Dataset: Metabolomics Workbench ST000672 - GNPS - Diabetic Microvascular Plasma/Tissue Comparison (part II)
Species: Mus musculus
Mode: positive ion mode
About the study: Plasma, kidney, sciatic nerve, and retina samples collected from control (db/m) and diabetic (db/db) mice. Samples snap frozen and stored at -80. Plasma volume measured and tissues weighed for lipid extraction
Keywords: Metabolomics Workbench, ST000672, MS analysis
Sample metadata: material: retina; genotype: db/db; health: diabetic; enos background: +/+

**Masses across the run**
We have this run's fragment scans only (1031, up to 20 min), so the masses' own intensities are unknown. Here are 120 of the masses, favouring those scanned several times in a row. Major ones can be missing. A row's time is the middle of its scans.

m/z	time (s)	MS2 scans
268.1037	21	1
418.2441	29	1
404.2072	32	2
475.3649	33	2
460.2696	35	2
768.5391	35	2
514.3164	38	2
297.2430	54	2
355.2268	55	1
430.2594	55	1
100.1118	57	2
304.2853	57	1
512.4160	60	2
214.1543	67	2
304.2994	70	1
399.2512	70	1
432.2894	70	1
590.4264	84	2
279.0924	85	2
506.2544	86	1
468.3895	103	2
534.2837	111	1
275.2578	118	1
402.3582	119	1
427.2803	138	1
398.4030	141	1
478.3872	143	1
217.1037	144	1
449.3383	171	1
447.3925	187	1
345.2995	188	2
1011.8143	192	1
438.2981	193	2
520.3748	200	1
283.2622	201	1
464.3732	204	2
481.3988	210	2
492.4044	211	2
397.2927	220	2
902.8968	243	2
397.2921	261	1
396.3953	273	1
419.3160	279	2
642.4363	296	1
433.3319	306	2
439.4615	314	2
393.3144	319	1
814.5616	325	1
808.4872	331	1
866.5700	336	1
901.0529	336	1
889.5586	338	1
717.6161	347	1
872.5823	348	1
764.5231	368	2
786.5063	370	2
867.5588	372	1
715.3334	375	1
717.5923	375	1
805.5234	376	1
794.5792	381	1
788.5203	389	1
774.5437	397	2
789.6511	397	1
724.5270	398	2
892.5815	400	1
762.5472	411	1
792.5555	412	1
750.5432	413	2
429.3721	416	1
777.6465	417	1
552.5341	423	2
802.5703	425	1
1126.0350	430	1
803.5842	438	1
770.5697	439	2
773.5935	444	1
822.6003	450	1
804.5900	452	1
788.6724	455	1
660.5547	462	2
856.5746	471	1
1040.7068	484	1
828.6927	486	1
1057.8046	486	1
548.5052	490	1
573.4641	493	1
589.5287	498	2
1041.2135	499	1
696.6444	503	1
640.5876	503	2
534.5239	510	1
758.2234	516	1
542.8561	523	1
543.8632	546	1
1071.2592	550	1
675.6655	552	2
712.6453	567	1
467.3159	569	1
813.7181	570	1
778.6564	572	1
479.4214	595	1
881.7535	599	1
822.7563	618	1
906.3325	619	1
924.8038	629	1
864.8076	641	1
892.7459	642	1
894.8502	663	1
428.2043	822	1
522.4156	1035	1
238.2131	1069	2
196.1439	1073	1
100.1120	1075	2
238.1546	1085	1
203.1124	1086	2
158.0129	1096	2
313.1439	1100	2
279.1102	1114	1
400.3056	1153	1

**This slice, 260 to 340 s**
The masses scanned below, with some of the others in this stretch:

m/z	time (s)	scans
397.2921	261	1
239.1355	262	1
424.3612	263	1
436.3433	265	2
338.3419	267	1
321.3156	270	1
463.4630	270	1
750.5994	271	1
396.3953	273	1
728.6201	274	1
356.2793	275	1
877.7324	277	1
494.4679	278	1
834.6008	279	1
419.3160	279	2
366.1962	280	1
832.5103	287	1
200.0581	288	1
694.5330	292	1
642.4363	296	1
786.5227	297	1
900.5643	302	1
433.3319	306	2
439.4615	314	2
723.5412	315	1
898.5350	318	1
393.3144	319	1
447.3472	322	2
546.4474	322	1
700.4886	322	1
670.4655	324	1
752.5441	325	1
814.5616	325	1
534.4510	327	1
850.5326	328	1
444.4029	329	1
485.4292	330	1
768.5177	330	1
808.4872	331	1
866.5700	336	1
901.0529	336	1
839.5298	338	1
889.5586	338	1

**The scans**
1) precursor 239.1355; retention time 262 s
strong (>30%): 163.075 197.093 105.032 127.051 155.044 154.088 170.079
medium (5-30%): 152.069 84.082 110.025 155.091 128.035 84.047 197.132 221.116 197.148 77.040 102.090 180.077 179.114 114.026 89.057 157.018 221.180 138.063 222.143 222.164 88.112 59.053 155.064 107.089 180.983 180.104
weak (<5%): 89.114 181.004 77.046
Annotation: By mass alone: 88.112 C5H14N+, 84.082 C5H10N+.

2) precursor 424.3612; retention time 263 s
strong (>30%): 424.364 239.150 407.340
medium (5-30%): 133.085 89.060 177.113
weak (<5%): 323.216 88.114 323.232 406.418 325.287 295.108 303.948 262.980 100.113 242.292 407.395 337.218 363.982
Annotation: Likely Laureth-5, CCCCCCCCCCCCOCCOCCOCCOCCOCCO or a close isomer (C22H46O6, [M+NH4]+). This scan alone may not settle the call. (p = 0.70).
Peaks:
239.150 C10H23O6+
407.340 C22H47O6+ (loss of NH3)
424.364 precursor

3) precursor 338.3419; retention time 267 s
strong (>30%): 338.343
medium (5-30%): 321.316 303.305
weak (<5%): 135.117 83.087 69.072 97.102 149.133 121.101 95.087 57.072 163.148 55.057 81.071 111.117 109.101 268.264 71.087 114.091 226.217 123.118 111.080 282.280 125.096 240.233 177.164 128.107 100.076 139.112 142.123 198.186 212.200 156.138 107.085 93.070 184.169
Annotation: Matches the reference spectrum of FA 22:1 amide: C22H43NO, ion [M+H]+. Class: fatty acid amide.
Peaks:
71.087 C5H11+
81.071 C6H9+
83.087 C6H11+
93.070 C7H9+
95.087 C7H11+
97.102 C7H13+
100.076 C5H10NO+
107.085 C8H11+
109.101 C8H13+
111.080 C7H11O+
111.117 C8H15+
114.091 C6H12NO+
121.101 C9H13+
123.118 C9H15+
125.096 C8H13O+
128.107 C7H14NO+
135.117 C10H15+
139.112 C9H15O+
142.123 C8H16NO+
149.133 C11H17+
156.138 C9H18NO+
163.148 C12H19+
177.164 C13H21+
198.186 C12H24NO+
212.200 C13H26NO+
226.217 C14H28NO+
240.233 C15H30NO+ (loss of C7H14)
268.264 C17H34NO+ (loss of C5H10)
303.305 C22H39+ (loss of H2O + NH3)
321.316 C22H41O+ (loss of NH3)
338.343 precursor

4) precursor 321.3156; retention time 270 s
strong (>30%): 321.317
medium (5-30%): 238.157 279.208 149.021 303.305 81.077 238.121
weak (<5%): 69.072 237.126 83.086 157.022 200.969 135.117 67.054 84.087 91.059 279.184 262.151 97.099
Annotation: Elutes with scan 3, and together they fit one molecule, C22H43NO, as [M+H]+ there and [M+H-NH3]+ here. So this ion is probably C22H41O+.

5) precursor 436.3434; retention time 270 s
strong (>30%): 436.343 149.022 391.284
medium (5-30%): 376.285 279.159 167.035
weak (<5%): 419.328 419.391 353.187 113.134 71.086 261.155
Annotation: Likely formula C26H42O4 ([M+NH4]+, ion C26H46NO4+). (p = 0.93). Likely class: Benzene and substituted derivatives.
Peaks:
71.086 C5H11+
113.134 C8H17+
167.035 C8H7O4+
279.159 C16H23O4+
376.285 C23H38NO3+ (loss of C3H8O)
391.284 C24H39O4+ (loss of C2H7N)
436.343 precursor

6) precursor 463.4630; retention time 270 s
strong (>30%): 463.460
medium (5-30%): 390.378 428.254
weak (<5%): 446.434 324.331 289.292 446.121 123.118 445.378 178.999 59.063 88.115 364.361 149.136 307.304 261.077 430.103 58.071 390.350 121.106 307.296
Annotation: Neutral losses: NH3 to 446.434. By mass alone: 123.118 C9H15+.

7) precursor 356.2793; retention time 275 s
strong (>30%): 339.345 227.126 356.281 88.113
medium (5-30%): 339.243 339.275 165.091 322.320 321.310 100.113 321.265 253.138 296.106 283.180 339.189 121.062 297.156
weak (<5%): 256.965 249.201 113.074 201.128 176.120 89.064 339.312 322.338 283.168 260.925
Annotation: By mass alone: 100.113 C6H14N+, 88.113 C5H14N+.

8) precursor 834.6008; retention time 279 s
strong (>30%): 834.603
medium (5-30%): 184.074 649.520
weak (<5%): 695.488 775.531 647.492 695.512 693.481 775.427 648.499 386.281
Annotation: Likely formula C48H84NO8P ([M+H]+, ion C48H85NO8P+). (p = 0.81). Likely class: Glycerophospholipids.
Peaks:
184.074 C5H15NO4P+
386.281 C21H41NO3P+
648.499 C35H71NO7P+
775.531 C45H76O8P+ (loss of C3H9N)
834.603 precursor

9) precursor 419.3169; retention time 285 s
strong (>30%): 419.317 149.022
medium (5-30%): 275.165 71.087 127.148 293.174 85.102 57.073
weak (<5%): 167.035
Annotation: Ion formula probably C26H43O4+. Another ion of the same compound would help confirm this.

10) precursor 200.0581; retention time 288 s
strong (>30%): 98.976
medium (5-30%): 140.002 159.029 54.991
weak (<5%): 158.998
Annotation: Probably not a sample metabolite as such: calcium adduct ion, CaC7H14NO3+. (p = 0.58)

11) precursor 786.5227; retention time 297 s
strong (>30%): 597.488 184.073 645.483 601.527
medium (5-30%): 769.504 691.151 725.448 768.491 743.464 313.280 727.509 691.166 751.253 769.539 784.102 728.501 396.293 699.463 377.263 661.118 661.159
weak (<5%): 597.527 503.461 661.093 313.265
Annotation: Tentatively the lipid PS 36:3 (C42H76NO10P, [M+H]+). (p = 0.59).
Peaks:
184.073 C5H15NO4P+
396.293 C26H38NO2+
503.461 C30H64O3P+
597.527 C40H69O3+
699.463 C38H68O9P+ (loss of C4H9NO)
769.504 C42H74O10P+ (loss of NH3)

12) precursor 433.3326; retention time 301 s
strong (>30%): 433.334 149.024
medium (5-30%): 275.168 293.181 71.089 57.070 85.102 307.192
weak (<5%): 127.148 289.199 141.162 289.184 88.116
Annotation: Composition C27H45O4+; not identified further. This scan alone may not settle the call. (p = 0.96).
Peaks:
57.070 C4H9+
85.102 C6H13+
127.148 C9H19+
149.024 C8H5O3+
307.192 C18H27O4+
433.334 precursor

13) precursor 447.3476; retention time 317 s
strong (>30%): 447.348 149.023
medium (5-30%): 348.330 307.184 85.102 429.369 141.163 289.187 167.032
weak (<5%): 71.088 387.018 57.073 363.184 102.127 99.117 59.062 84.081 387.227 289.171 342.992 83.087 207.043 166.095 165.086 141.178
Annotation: Tentatively CC(CC(=O)OCC(C)(C)C)C1CCC2C3C(O)CC4CC(=O)CCC4(C)C3CCC12C or a related isomer (C28H46O4, [M+H]+). (p = 0.58). Likely class: Benzene and substituted derivatives.
Peaks:
83.087 C6H11+
85.102 C6H13+
99.117 C7H15+
141.163 C10H21+
149.023 C8H5O3+
447.348 precursor

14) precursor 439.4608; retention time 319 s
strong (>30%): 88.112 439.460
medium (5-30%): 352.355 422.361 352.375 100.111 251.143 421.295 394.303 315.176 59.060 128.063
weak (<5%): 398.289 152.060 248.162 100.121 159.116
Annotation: Ion formula probably C28H59N2O+. This scan alone may not settle the call. (p = 0.81).
Peaks:
59.060 C2H7N2+
88.112 C5H14N+
100.111 C6H14N+
352.355 C23H46NO+ (loss of C5H13N)
439.460 precursor

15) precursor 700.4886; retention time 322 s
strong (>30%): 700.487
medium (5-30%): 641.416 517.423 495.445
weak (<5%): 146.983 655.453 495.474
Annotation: Tentatively the lipid PC 28:0 (C36H72NO8P, [M+Na]+). (p = 0.65).
Peaks:
146.983 C2H5NaO4P+
495.474 C32H63O3+
641.416 C33H63NaO8P+ (loss of C3H9N)
700.487 precursor

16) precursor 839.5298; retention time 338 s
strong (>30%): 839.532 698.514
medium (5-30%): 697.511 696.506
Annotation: Ion formula probably C44H80NaO11S+. Another ion of the same compound would help confirm this. (p = 0.72)

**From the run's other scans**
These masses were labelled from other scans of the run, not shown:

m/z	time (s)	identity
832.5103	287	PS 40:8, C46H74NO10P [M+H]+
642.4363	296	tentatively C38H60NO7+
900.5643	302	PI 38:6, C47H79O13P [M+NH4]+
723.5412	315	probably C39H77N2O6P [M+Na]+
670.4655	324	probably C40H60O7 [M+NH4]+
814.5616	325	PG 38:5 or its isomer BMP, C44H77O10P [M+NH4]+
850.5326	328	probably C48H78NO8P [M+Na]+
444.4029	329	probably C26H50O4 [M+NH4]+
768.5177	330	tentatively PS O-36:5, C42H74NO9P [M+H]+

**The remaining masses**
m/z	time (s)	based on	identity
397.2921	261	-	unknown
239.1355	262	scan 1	unknown
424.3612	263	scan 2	likely Laureth-5 or an isomer, C22H46O6 [M+NH4]+, usually a lab contaminant
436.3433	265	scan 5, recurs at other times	probably C26H42O4 [M+NH4]+ (perhaps background, or a peak's tail)
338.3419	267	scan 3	putatively FA 22:1 amide, C22H43NO [M+H]+, usually a lab contaminant
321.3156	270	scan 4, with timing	probably [M+H-NH3]+ of the molecule that gives 338.3419 (putatively FA 22:1 amide), usually a lab contaminant
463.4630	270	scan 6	unknown
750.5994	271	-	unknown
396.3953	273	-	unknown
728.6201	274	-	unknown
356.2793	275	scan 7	unknown
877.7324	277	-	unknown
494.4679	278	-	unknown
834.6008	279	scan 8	probably C48H84NO8P [M+H]+
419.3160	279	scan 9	tentatively C26H43O4+
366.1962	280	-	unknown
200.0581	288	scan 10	probably a calcium adduct ion
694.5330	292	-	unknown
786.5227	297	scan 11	tentatively PS 36:3, C42H76NO10P [M+H]+
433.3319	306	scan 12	probably C27H45O4+
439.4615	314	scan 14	tentatively C28H59N2O+
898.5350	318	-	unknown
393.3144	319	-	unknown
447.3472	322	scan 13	tentatively CC(CC(=O)OCC(C)(C)C)C1CCC2C3C(O)CC4CC(=O)CCC4(C)C3CCC12C or an isomer, C28H46O4 [M+H]+
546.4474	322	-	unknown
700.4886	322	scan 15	tentatively PC 28:0, C36H72NO8P [M+Na]+
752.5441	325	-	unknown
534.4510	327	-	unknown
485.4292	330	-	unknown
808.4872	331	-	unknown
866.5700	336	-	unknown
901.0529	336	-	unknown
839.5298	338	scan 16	tentatively C44H80NaO11S+
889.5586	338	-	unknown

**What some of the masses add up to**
- At 267 s, 2 masses probably come from one molecule, putatively FA 22:1 amide (C22H43NO), usually a lab contaminant: 338.3419 [M+H]+ and 321.3156 [M+H-NH3]+.